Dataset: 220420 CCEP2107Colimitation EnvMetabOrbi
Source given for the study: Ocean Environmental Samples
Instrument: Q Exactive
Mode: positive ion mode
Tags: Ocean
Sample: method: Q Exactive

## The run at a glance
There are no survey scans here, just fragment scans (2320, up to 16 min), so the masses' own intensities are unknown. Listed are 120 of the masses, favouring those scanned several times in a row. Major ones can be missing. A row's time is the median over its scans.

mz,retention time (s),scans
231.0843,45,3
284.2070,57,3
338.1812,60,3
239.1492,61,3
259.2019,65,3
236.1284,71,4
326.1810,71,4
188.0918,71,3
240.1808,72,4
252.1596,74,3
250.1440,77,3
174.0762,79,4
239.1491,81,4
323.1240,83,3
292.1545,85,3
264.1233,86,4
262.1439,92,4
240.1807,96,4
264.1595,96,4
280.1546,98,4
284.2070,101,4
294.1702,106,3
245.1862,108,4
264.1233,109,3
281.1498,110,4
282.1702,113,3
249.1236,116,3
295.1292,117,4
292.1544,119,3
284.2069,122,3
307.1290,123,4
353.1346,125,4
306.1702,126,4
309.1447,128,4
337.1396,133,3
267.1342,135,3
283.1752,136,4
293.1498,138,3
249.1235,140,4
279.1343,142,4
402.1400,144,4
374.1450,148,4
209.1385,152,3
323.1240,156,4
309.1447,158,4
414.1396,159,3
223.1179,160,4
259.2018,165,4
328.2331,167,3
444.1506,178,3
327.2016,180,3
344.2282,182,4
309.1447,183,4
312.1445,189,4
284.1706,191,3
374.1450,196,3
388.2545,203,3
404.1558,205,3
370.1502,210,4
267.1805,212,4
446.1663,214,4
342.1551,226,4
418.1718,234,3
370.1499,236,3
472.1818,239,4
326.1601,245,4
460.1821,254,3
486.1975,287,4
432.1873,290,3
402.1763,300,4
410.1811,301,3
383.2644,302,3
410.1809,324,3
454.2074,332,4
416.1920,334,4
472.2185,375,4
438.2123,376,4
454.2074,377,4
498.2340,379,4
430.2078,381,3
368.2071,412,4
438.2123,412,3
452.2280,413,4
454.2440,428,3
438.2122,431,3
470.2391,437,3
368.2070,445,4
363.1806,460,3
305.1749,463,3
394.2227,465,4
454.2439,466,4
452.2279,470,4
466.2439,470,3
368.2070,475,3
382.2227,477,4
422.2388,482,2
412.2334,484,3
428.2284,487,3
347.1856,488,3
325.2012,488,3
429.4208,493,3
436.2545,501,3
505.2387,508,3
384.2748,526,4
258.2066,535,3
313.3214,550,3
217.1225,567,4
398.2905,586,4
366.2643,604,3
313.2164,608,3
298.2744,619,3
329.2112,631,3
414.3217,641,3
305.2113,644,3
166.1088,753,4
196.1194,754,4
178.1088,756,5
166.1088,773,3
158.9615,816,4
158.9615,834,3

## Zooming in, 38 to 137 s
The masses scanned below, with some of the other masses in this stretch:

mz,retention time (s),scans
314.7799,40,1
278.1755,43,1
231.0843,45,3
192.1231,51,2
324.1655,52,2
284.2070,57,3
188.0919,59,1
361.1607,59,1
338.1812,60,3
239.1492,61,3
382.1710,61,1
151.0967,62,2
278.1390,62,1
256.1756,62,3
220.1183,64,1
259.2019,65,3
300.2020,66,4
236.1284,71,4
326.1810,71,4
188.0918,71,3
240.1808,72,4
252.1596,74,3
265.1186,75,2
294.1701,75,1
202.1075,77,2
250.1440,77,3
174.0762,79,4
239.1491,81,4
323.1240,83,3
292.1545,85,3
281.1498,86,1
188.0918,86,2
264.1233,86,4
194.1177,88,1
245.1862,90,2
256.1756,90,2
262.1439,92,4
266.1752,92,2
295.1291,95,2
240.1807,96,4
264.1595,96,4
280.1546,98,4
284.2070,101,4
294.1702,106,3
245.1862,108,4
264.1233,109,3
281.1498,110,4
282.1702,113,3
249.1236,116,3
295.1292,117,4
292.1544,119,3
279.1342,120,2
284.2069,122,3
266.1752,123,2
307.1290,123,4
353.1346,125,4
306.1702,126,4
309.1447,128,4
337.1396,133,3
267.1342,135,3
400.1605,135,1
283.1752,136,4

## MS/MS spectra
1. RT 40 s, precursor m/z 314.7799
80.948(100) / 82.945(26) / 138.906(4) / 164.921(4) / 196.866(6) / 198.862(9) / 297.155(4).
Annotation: Reads as inorganic or metal-containing ion. Confidence 0.80.

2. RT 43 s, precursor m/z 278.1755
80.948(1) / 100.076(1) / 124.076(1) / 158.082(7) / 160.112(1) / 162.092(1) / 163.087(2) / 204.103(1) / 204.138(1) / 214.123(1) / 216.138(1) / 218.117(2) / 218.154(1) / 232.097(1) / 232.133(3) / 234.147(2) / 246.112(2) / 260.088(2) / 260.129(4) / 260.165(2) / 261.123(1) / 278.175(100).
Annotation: Tentative composition C16H24NO3+. Confidence 0.85.
Peak formulas, by exact mass: m/z 100.076 C5H10NO+ loss of C11H14O2; m/z 124.076 C7H10NO+ loss of C9H14O2; m/z 158.082 C7H12NO3+ loss of C9H12; m/z 160.112 C11H14N+ loss of C5H10O3; m/z 162.092 C10H12NO+ loss of C6H12O2; m/z 204.103 C12H14NO2+ loss of C4H10O; m/z 204.138 C13H18NO+ loss of C3H6O2; m/z 214.123 C14H16NO+; m/z 216.138 C14H18NO+ loss of C2H6O2; m/z 218.117 C13H16NO2+ loss of C3H8O; m/z 218.154 C14H20NO+ loss of C2H4O2; m/z 232.133 C14H18NO2+ loss of C2H6O; m/z 260.165 C16H22NO2+ loss of H2O; m/z 278.175 precursor

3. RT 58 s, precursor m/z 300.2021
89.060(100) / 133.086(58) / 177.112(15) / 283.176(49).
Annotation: C12H26O7, seen as [M+NH4]+; assigned to Hexaethylene glycol, OCCOCCOCCOCCOCCOCCO. Confidence 0.95. Likely class: Organooxygen compounds.
Structure candidates for C12H26O7 [M+NH4]+, most likely first: Hexaethylene glycol, OCCOCCOCCOCCOCCOCCO: 0.95; other: 0.05
Peak formulas, by exact mass: m/z 89.060 C4H9O2+; m/z 133.086 C6H13O3+; m/z 283.176 C12H27O7+ loss of NH3

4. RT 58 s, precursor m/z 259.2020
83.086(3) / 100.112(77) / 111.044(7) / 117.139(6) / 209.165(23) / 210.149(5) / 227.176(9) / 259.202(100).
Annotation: Ion C13H27N2O3+, likely [M+H]+ of C13H26N2O3; structure open. Confidence 0.96. Likely class: Fatty Acyls.
Structure candidates for C13H26N2O3 [M+H]+, most likely first: methyl 6-(6-aminohexylamino)-6-oxohexanoate, COC(=O)CCCCC(=O)NCCCCCCN: 0.45; 7-(6-aminohexylamino)-7-oxoheptanoic acid, NCCCCCCNC(=O)CCCCCC(=O)O: 0.18; other: 0.37
Peak formulas, by exact mass: m/z 83.086 C6H11+ loss of C7H16N2O3; m/z 100.112 C6H14N+ loss of C7H13NO3; m/z 111.044 C6H7O2+; m/z 117.139 C6H17N2+ loss of C7H10O3; m/z 209.165 C12H21N2O+; m/z 210.149 C12H20NO2+; m/z 227.176 C12H23N2O2+ loss of CH4O; m/z 259.202 precursor

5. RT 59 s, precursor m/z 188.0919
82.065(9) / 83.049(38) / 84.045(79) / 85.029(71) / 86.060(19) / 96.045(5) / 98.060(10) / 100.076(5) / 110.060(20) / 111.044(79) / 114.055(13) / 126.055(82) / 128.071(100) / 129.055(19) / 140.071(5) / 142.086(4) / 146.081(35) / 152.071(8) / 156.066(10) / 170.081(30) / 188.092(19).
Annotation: Composition C8H14NO4+; not identified further. Confidence 1.00. Likely class: Organooxygen compounds.
Peak formulas, by exact mass: m/z 82.065 C5H8N+ loss of C3H6O4; m/z 83.049 C5H7O+ loss of C3H7NO3; m/z 84.045 C4H6NO+ loss of C4H8O3; m/z 85.029 C4H5O2+ loss of C4H9NO2; m/z 86.060 C4H8NO+ loss of C4H6O3; m/z 96.045 C5H6NO+ loss of C3H8O3; m/z 98.060 C5H8NO+ loss of C3H6O3; m/z 100.076 C5H10NO+ loss of C3H4O3; m/z 110.060 C6H8NO+ loss of C2H6O3; m/z 111.044 C6H7O2+ loss of C2H7NO2; m/z 114.055 C5H8NO2+ loss of C3H6O2; m/z 126.055 C6H8NO2+ loss of C2H6O2; m/z 128.071 C6H10NO2+ loss of C2H4O2; m/z 129.055 C6H9O3+ loss of C2H5NO; m/z 140.071 C7H10NO2+ loss of CH4O2; m/z 142.086 C7H12NO2+ loss of CH2O2; m/z 146.081 C6H12NO3+ loss of C2H2O; m/z 152.071 C8H10NO2+ loss of 2 H2O; m/z 156.066 C7H10NO3+ loss of CH4O; m/z 170.081 C8H12NO3+ loss of H2O; m/z 188.092 precursor

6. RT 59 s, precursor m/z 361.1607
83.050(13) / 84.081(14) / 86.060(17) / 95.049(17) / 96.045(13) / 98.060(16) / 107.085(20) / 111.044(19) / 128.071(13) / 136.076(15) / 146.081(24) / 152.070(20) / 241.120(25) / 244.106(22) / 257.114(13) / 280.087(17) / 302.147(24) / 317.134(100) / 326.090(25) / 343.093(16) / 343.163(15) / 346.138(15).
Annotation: Candidate ion formulas, none certain: C15H25N2O8+, score 0.37. Fragments with one fitting formula: 152.070 C8H10NO2+, 146.081 C6H12NO3+, 136.076 C8H10NO+, 128.071 C6H10NO2+, 111.044 C6H7O2+, 107.085 C8H11+, 98.060 C5H8NO+, 96.045 C5H6NO+, 95.049 C6H7O+, 86.060 C4H8NO+, 84.081 C5H10N+, 83.050 C5H7O+.

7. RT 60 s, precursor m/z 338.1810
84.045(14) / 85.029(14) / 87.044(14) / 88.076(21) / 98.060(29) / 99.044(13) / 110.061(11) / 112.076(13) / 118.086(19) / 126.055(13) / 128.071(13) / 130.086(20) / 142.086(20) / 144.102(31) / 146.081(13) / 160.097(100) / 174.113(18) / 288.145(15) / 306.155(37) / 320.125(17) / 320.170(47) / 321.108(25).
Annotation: Composition C14H28NO8+; not identified further. Confidence 1.00. Likely class: Organooxygen compounds.
Peak formulas, by exact mass: m/z 84.045 C4H6NO+; m/z 85.029 C4H5O2+; m/z 87.044 C4H7O2+; m/z 88.076 C4H10NO+; m/z 98.060 C5H8NO+; m/z 99.044 C5H7O2+; m/z 110.061 C6H8NO+; m/z 112.076 C6H10NO+; m/z 118.086 C5H12NO2+; m/z 126.055 C6H8NO2+; m/z 128.071 C6H10NO2+; m/z 130.086 C6H12NO2+; m/z 142.086 C7H12NO2+ loss of C7H16O6; m/z 144.102 C7H14NO2+ loss of C7H14O6; m/z 146.081 C6H12NO3+ loss of C8H16O5; m/z 160.097 C7H14NO3+ loss of C7H14O5; m/z 174.113 C8H16NO3+ loss of C6H12O5; m/z 288.145 C13H22NO6+; m/z 306.155 C13H24NO7+ loss of CH4O; m/z 320.170 C14H26NO7+ loss of H2O

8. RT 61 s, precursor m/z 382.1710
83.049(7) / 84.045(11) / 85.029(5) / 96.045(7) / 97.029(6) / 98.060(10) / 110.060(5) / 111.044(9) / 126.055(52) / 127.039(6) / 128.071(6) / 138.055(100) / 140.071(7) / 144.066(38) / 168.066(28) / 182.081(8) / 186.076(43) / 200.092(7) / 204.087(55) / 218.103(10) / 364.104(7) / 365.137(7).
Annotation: Ion C15H28NO10+, likely [M+H]+ of C15H27NO10; structure open. Confidence 0.98. Likely class: Organooxygen compounds.
Peak formulas, by exact mass: m/z 83.049 C5H7O+; m/z 84.045 C4H6NO+; m/z 85.029 C4H5O2+; m/z 96.045 C5H6NO+; m/z 97.029 C5H5O2+; m/z 98.060 C5H8NO+; m/z 110.060 C6H8NO+; m/z 111.044 C6H7O2+; m/z 126.055 C6H8NO2+; m/z 127.039 C6H7O3+; m/z 128.071 C6H10NO2+; m/z 138.055 C7H8NO2+; m/z 140.071 C7H10NO2+; m/z 144.066 C6H10NO3+; m/z 168.066 C8H10NO3+; m/z 182.081 C9H12NO3+; m/z 186.076 C8H12NO4+ loss of C7H16O6; m/z 200.092 C9H14NO4+ loss of C6H14O6; m/z 204.087 C8H14NO5+ loss of C7H14O5; m/z 218.103 C9H16NO5+ loss of C6H12O5

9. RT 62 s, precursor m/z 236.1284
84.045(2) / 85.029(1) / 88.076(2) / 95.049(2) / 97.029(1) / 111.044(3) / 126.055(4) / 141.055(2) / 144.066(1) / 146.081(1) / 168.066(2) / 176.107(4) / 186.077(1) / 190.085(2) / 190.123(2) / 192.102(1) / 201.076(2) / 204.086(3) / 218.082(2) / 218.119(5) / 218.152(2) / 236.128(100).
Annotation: Composition C13H18NO3+; not identified further. Confidence 0.99.
Peak formulas, by exact mass: m/z 84.045 C4H6NO+ loss of C9H12O2; m/z 85.029 C4H5O2+ loss of C9H13NO; m/z 88.076 C4H10NO+ loss of C9H8O2; m/z 95.049 C6H7O+ loss of C7H11NO2; m/z 97.029 C5H5O2+ loss of C8H13NO; m/z 111.044 C6H7O2+ loss of C7H11NO; m/z 126.055 C6H8NO2+ loss of C7H10O; m/z 141.055 C7H9O3+ loss of C6H9N; m/z 144.066 C6H10NO3+ loss of C7H8; m/z 146.081 C6H12NO3+ loss of C7H6; m/z 168.066 C8H10NO3+ loss of C5H8; m/z 176.107 C11H14NO+ loss of C2H4O2; m/z 190.123 C12H16NO+ loss of CH2O2; m/z 192.102 C11H14NO2+ loss of C2H4O; m/z 218.119 C13H16NO2+ loss of H2O; m/z 236.128 precursor

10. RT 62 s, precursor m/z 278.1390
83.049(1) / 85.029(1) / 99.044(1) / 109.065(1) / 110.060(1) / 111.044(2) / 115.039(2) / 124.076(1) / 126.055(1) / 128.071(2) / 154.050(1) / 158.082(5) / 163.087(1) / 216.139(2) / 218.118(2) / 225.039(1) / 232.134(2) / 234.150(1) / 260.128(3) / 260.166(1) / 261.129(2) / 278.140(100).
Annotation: Composition C15H20NO4+; not identified further. Confidence 0.99.
Peak formulas, by exact mass: m/z 83.049 C5H7O+ loss of C10H13NO3; m/z 85.029 C4H5O2+ loss of C11H15NO2; m/z 99.044 C5H7O2+ loss of C10H13NO2; m/z 109.065 C7H9O+ loss of C8H11NO3; m/z 110.060 C6H8NO+ loss of C9H12O3; m/z 111.044 C6H7O2+ loss of C9H13NO2; m/z 115.039 C5H7O3+ loss of C10H13NO; m/z 124.076 C7H10NO+ loss of C8H10O3; m/z 126.055 C6H8NO2+ loss of C9H12O2; m/z 128.071 C6H10NO2+ loss of C9H10O2; m/z 154.050 C7H8NO3+ loss of C8H12O; m/z 158.082 C7H12NO3+ loss of C8H8O; m/z 216.139 C14H18NO+ loss of CH2O3; m/z 218.118 C13H16NO2+ loss of C2H4O2; m/z 232.134 C14H18NO2+ loss of CH2O2; m/z 234.150 C14H20NO2+ loss of CO2; m/z 260.128 C15H18NO3+ loss of H2O; m/z 278.140 precursor

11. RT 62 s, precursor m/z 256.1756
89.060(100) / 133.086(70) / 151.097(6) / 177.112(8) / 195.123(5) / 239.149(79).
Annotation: C10H22O6, seen as [M+NH4]+; assigned to pentaethylene glycol, OCCOCCOCCOCCOCCO. Confidence 0.91. Likely class: Organooxygen compounds.
Structure candidates for C10H22O6 [M+NH4]+, most likely first: pentaethylene glycol, OCCOCCOCCOCCOCCO: 0.91; other: 0.09
Peak formulas, by exact mass: m/z 89.060 C4H9O2+; m/z 133.086 C6H13O3+; m/z 151.097 C6H15O4+ loss of C4H11NO2; m/z 177.112 C8H17O4+; m/z 195.123 C8H19O5+ loss of C2H7NO; m/z 239.149 C10H23O6+ loss of NH3

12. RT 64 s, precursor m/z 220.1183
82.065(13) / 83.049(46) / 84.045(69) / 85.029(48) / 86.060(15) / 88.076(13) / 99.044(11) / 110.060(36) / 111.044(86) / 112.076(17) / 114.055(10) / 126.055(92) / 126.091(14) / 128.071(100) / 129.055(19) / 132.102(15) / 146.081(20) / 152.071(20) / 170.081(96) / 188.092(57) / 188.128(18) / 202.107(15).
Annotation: Ion C9H18NO5+, likely [M+H]+ of C9H17NO5; structure open. Confidence 0.99. Likely class: Organooxygen compounds.
Peak formulas, by exact mass: m/z 82.065 C5H8N+ loss of C4H10O5; m/z 83.049 C5H7O+ loss of C4H11NO4; m/z 84.045 C4H6NO+ loss of C5H12O4; m/z 85.029 C4H5O2+ loss of C5H13NO3; m/z 86.060 C4H8NO+ loss of C5H10O4; m/z 88.076 C4H10NO+ loss of C5H8O4; m/z 99.044 C5H7O2+ loss of C4H11NO3; m/z 110.060 C6H8NO+; m/z 111.044 C6H7O2+; m/z 112.076 C6H10NO+ loss of C3H8O4; m/z 114.055 C5H8NO2+ loss of C4H10O3; m/z 126.055 C6H8NO2+; m/z 126.091 C7H12NO+ loss of C2H6O4; m/z 128.071 C6H10NO2+ loss of C3H8O3; m/z 129.055 C6H9O3+ loss of C3H9NO2; m/z 132.102 C6H14NO2+ loss of C3H4O3; m/z 146.081 C6H12NO3+ loss of C3H6O2; m/z 152.071 C8H10NO2+; m/z 170.081 C8H12NO3+; m/z 188.092 C8H14NO4+ loss of CH4O; m/z 202.107 C9H16NO4+ loss of H2O

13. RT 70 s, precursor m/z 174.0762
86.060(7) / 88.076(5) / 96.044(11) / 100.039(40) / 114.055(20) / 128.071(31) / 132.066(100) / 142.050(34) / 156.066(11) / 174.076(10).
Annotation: Ion C7H12NO4+, likely [M+H]+ of C7H11NO4; structure open. Confidence 0.90.
Peak formulas, by exact mass: m/z 86.060 C4H8NO+ loss of C3H4O3; m/z 88.076 C4H10NO+ loss of C3H2O3; m/z 96.044 C5H6NO+ loss of C2H6O3; m/z 100.039 C4H6NO2+ loss of C3H6O2; m/z 114.055 C5H8NO2+ loss of C2H4O2; m/z 128.071 C6H10NO2+ loss of CH2O2; m/z 132.066 C5H10NO3+ loss of C2H2O; m/z 142.050 C6H8NO3+ loss of CH4O; m/z 156.066 C7H10NO3+ loss of H2O; m/z 174.076 precursor

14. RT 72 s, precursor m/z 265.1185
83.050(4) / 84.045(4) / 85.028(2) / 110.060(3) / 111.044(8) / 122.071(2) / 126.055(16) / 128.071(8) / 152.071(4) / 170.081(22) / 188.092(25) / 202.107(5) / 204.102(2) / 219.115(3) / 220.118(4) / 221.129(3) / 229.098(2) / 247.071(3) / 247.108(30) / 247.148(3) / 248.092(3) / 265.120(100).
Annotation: Ion C13H17N2O4+, likely [M+H]+ of C13H16N2O4; structure open. Confidence 0.79.
Peak formulas, by exact mass: m/z 83.050 C5H7O+ loss of C8H10N2O3; m/z 84.045 C4H6NO+ loss of C9H11NO3; m/z 85.028 C4H5O2+ loss of C9H12N2O2; m/z 110.060 C6H8NO+ loss of C7H9NO3; m/z 111.044 C6H7O2+ loss of C7H10N2O2; m/z 126.055 C6H8NO2+ loss of C7H9NO2; m/z 128.071 C6H10NO2+ loss of C7H7NO2; m/z 152.071 C8H10NO2+ loss of C5H7NO2; m/z 170.081 C8H12NO3+ loss of C5H5NO; m/z 188.092 C8H14NO4+ loss of C5H3N; m/z 204.102 C12H14NO2+ loss of CH3NO2; m/z 221.129 C12H17N2O2+ loss of CO2; m/z 229.098 C13H13N2O2+ loss of 2 H2O; m/z 247.108 C13H15N2O3+ loss of H2O; m/z 248.092 C13H14NO4+ loss of NH3; m/z 265.120 precursor

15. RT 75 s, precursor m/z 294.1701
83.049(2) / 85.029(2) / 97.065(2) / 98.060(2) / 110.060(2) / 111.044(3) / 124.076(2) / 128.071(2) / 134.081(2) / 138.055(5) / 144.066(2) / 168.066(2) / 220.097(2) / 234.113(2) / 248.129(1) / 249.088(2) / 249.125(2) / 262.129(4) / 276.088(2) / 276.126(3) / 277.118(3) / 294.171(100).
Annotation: Composition C16H24NO4+; not identified further. Confidence 0.97.
Peak formulas, by exact mass: m/z 83.049 C5H7O+; m/z 85.029 C4H5O2+; m/z 97.065 C6H9O+ loss of C10H15NO3; m/z 98.060 C5H8NO+ loss of C11H16O3; m/z 110.060 C6H8NO+ loss of C10H16O3; m/z 111.044 C6H7O2+ loss of C10H17NO2; m/z 124.076 C7H10NO+ loss of C9H14O3; m/z 128.071 C6H10NO2+ loss of C10H14O2; m/z 134.081 C5H12NO3+ loss of C11H12O; m/z 138.055 C7H8NO2+ loss of C9H16O2; m/z 144.066 C6H10NO3+ loss of C10H14O; m/z 168.066 C8H10NO3+ loss of C8H14O; m/z 220.097 C12H14NO3+ loss of C4H10O; m/z 234.113 C13H16NO3+ loss of C3H8O; m/z 248.129 C14H18NO3+ loss of C2H6O; m/z 294.171 precursor

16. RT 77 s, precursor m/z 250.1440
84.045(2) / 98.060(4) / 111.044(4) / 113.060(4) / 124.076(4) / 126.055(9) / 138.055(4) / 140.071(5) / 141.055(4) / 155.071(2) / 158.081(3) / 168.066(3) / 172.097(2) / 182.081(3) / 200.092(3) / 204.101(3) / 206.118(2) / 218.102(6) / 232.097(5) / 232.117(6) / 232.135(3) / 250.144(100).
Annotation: Composition C14H20NO3+; not identified further. Confidence 1.00.
Peak formulas, by exact mass: m/z 84.045 C4H6NO+ loss of C10H14O2; m/z 98.060 C5H8NO+ loss of C9H12O2; m/z 111.044 C6H7O2+ loss of C8H13NO; m/z 113.060 C6H9O2+ loss of C8H11NO; m/z 124.076 C7H10NO+ loss of C7H10O2; m/z 126.055 C6H8NO2+ loss of C8H12O; m/z 138.055 C7H8NO2+ loss of C7H12O; m/z 140.071 C7H10NO2+ loss of C7H10O; m/z 141.055 C7H9O3+ loss of C7H11N; m/z 155.071 C8H11O3+ loss of C6H9N; m/z 158.081 C7H12NO3+ loss of C7H8; m/z 168.066 C8H10NO3+ loss of C6H10; m/z 172.097 C8H14NO3+ loss of C6H6; m/z 182.081 C9H12NO3+ loss of C5H8; m/z 206.118 C12H16NO2+ loss of C2H4O; m/z 250.144 precursor

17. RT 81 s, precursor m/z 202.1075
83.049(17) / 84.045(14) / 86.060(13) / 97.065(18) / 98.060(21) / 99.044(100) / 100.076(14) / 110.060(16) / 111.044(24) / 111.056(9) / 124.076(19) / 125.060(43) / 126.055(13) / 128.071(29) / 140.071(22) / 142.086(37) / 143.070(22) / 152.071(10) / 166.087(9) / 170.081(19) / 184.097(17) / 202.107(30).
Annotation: Composition C9H16NO4+; not identified further. Confidence 1.00.
Peak formulas, by exact mass: m/z 83.049 C5H7O+ loss of C4H9NO3; m/z 84.045 C4H6NO+ loss of C5H10O3; m/z 86.060 C4H8NO+ loss of C5H8O3; m/z 97.065 C6H9O+ loss of C3H7NO3; m/z 98.060 C5H8NO+ loss of C4H8O3; m/z 99.044 C5H7O2+ loss of C4H9NO2; m/z 100.076 C5H10NO+ loss of C4H6O3; m/z 110.060 C6H8NO+ loss of C3H8O3; m/z 111.044 C6H7O2+ loss of C3H9NO2; m/z 124.076 C7H10NO+ loss of C2H6O3; m/z 125.060 C7H9O2+ loss of C2H7NO2; m/z 126.055 C6H8NO2+ loss of C3H8O2; m/z 128.071 C6H10NO2+ loss of C3H6O2; m/z 140.071 C7H10NO2+ loss of C2H6O2; m/z 142.086 C7H12NO2+ loss of C2H4O2; m/z 143.070 C7H11O3+ loss of C2H5NO; m/z 152.071 C8H10NO2+; m/z 166.087 C9H12NO2+ loss of 2 H2O; m/z 170.081 C8H12NO3+ loss of CH4O; m/z 184.097 C9H14NO3+ loss of H2O; m/z 202.107 precursor

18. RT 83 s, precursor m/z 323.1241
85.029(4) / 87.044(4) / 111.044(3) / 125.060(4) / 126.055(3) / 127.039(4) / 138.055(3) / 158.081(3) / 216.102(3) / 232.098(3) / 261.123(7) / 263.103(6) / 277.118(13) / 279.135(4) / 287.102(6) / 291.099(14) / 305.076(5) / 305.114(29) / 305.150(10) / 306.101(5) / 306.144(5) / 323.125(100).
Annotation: Composition C15H19N2O6+; not identified further. Confidence 0.96.
Peak formulas, by exact mass: m/z 85.029 C4H5O2+; m/z 87.044 C4H7O2+; m/z 111.044 C6H7O2+; m/z 125.060 C7H9O2+ loss of C8H10N2O4; m/z 126.055 C6H8NO2+ loss of C9H11NO4; m/z 127.039 C6H7O3+ loss of C9H12N2O3; m/z 138.055 C7H8NO2+ loss of C8H11NO4; m/z 158.081 C7H12NO3+ loss of C8H7NO3; m/z 216.102 C13H14NO2+ loss of C2H5NO4; m/z 232.098 C13H14NO3+ loss of C2H5NO3; m/z 261.123 C14H17N2O3+ loss of CH2O3; m/z 263.103 C13H15N2O4+ loss of C2H4O2; m/z 277.118 C14H17N2O4+ loss of CH2O2; m/z 279.135 C14H19N2O4+ loss of CO2; m/z 287.102 C15H15N2O4+ loss of 2 H2O; m/z 291.099 C14H15N2O5+ loss of CH4O; m/z 305.114 C15H17N2O5+ loss of H2O; m/z 323.125 precursor

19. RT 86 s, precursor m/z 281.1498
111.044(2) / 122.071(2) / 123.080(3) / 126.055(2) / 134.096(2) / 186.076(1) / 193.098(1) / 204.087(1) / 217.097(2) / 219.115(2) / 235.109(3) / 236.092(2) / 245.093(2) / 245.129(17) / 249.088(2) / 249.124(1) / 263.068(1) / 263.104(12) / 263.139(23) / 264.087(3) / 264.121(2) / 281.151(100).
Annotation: Composition C14H21N2O4+; not identified further. Confidence 0.95.
Peak formulas, by exact mass: m/z 111.044 C6H7O2+ loss of C8H14N2O2; m/z 126.055 C6H8NO2+ loss of C8H13NO2; m/z 134.096 C9H12N+ loss of C5H9NO4; m/z 186.076 C8H12NO4+ loss of C6H9N; m/z 193.098 C10H13N2O2+ loss of C4H8O2; m/z 217.097 C12H13N2O2+; m/z 236.092 C12H14NO4+ loss of C2H7N; m/z 245.129 C14H17N2O2+ loss of 2 H2O; m/z 249.124 C13H17N2O3+ loss of CH4O; m/z 263.139 C14H19N2O3+ loss of H2O; m/z 281.151 precursor

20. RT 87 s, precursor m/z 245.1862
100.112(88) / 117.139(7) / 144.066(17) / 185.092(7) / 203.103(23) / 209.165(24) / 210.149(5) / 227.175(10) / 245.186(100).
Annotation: Ion C12H25N2O3+, likely [M+H]+ of C12H24N2O3; structure open. Confidence 0.95. Likely class: Fatty Acyls.
Structure candidates for C12H24N2O3 [M+H]+, most likely first: 6-(6-aminohexylamino)-6-oxohexanoic acid, NCCCCCCNC(=O)CCCCC(=O)O (in silico): 0.10; other: 0.90
Peak formulas, by exact mass: m/z 100.112 C6H14N+ loss of C6H11NO3; m/z 117.139 C6H17N2+ loss of C6H8O3; m/z 144.066 C6H10NO3+ loss of C6H15N; m/z 209.165 C12H21N2O+ loss of 2 H2O; m/z 210.149 C12H20NO2+ loss of H2O + NH3; m/z 227.175 C12H23N2O2+ loss of H2O; m/z 245.186 precursor

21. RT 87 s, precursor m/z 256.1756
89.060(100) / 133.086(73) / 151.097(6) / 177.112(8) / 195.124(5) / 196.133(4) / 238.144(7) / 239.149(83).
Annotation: C10H22O6, seen as [M+NH4]+; assigned to pentaethylene glycol, OCCOCCOCCOCCOCCO. Confidence 0.91. Likely class: Organooxygen compounds.
Structure candidates for C10H22O6 [M+NH4]+, most likely first: pentaethylene glycol, OCCOCCOCCOCCOCCO: 0.91; other: 0.09
Peak formulas, by exact mass: m/z 89.060 C4H9O2+; m/z 133.086 C6H13O3+; m/z 151.097 C6H15O4+ loss of C4H11NO2; m/z 177.112 C8H17O4+; m/z 195.124 C8H19O5+ loss of C2H7NO; m/z 239.149 C10H23O6+ loss of NH3

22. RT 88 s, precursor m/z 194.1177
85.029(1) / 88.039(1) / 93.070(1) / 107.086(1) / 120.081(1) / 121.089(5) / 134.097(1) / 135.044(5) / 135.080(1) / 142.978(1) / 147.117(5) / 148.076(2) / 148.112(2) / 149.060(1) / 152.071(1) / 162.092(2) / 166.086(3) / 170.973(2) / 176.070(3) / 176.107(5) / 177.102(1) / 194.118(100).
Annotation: Composition C11H16NO2+; not identified further. Confidence 1.00.
Peak formulas, by exact mass: m/z 85.029 C4H5O2+ loss of C7H11N; m/z 88.039 C3H6NO2+ loss of C8H10; m/z 93.070 C7H9+ loss of C4H7NO2; m/z 107.086 C8H11+ loss of C3H5NO2; m/z 120.081 C8H10N+ loss of C3H6O2; m/z 121.089 C8H11N+•; m/z 134.097 C9H12N+ loss of C2H4O2; m/z 135.044 C8H7O2+ loss of C3H9N; m/z 135.080 C9H11O+ loss of C2H5NO; m/z 148.076 C9H10NO+ loss of C2H6O; m/z 148.112 C10H14N+ loss of CH2O2; m/z 149.060 C9H9O2+ loss of C2H7N; m/z 152.071 C8H10NO2+ loss of C3H6; m/z 162.092 C10H12NO+ loss of CH4O; m/z 166.086 C9H12NO2+ loss of C2H4; m/z 176.107 C11H14NO+ loss of H2O; m/z 194.118 precursor

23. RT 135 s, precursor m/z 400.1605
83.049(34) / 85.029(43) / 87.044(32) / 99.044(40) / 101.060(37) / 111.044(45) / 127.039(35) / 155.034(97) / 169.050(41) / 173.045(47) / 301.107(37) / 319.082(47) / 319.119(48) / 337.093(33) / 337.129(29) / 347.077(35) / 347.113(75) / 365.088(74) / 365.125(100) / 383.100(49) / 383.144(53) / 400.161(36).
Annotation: Ion C18H26NO9+, likely [M+NH4]+ of C18H22O9; structure open. Confidence 0.97.
Peak formulas, by exact mass: m/z 83.049 C5H7O+; m/z 85.029 C4H5O2+; m/z 87.044 C4H7O2+; m/z 99.044 C5H7O2+; m/z 101.060 C5H9O2+; m/z 111.044 C6H7O2+; m/z 127.039 C6H7O3+; m/z 155.034 C7H7O4+; m/z 169.050 C8H9O4+; m/z 173.045 C7H9O5+; m/z 301.107 C17H17O5+; m/z 319.082 C16H15O7+; m/z 319.119 C17H19O6+; m/z 337.129 C17H21O7+ loss of CH5NO2; m/z 347.113 C18H19O7+ loss of 2 H2O + NH3; m/z 400.161 precursor

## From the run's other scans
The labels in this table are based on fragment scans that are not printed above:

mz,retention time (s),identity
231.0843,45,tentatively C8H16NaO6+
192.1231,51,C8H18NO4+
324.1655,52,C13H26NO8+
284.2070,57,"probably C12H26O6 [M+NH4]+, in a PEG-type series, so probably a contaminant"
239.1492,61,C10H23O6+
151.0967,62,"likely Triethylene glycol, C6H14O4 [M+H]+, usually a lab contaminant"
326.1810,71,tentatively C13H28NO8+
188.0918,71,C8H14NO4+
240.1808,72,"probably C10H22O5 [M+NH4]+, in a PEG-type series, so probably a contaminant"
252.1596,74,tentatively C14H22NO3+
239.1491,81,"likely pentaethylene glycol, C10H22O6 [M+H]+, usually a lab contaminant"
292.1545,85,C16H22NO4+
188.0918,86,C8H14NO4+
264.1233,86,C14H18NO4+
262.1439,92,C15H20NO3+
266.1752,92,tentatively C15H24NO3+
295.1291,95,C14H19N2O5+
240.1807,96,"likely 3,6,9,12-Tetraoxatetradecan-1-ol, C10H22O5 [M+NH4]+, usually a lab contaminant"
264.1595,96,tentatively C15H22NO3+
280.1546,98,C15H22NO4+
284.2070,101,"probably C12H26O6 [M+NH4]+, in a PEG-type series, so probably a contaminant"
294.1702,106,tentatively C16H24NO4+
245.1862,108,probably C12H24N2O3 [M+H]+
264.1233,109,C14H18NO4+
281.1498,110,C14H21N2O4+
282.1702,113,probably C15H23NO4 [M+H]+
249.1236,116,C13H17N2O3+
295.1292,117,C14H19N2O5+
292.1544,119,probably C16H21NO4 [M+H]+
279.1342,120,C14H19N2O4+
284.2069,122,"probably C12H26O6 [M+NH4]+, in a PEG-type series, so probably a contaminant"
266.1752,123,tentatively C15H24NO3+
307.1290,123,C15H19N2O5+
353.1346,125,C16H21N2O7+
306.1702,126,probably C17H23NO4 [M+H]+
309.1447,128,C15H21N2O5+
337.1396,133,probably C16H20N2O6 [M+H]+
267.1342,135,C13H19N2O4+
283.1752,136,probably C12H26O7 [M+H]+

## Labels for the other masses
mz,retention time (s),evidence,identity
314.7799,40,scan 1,probably an inorganic or metal-containing ion
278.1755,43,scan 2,tentatively C16H24NO3+
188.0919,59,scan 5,C8H14NO4+
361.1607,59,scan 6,not assigned
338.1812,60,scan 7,C14H28NO8+
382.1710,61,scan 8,probably C15H27NO10 [M+H]+
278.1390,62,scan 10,C15H20NO4+
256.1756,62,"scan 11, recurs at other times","pentaethylene glycol, C10H22O6 [M+NH4]+, usually a lab contaminant (perhaps background, or a peak's tail)"
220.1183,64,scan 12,probably C9H17NO5 [M+H]+
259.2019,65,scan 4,probably C13H26N2O3 [M+H]+
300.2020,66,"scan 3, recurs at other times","Hexaethylene glycol, C12H26O7 [M+NH4]+, usually a lab contaminant (perhaps background, or a peak's tail)"
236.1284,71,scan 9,C13H18NO3+
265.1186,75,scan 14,probably C13H16N2O4 [M+H]+
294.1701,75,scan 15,C16H24NO4+
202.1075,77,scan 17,C9H16NO4+
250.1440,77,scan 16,C14H20NO3+
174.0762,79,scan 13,probably C7H11NO4 [M+H]+
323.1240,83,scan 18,C15H19N2O6+
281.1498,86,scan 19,C14H21N2O4+
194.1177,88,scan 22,C11H16NO2+
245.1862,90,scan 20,probably C12H24N2O3 [M+H]+
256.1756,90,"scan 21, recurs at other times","pentaethylene glycol, C10H22O6 [M+NH4]+, usually a lab contaminant (perhaps background, or a peak's tail)"
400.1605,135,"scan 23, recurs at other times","probably C18H22O9 [M+NH4]+ (perhaps background, or a peak's tail)"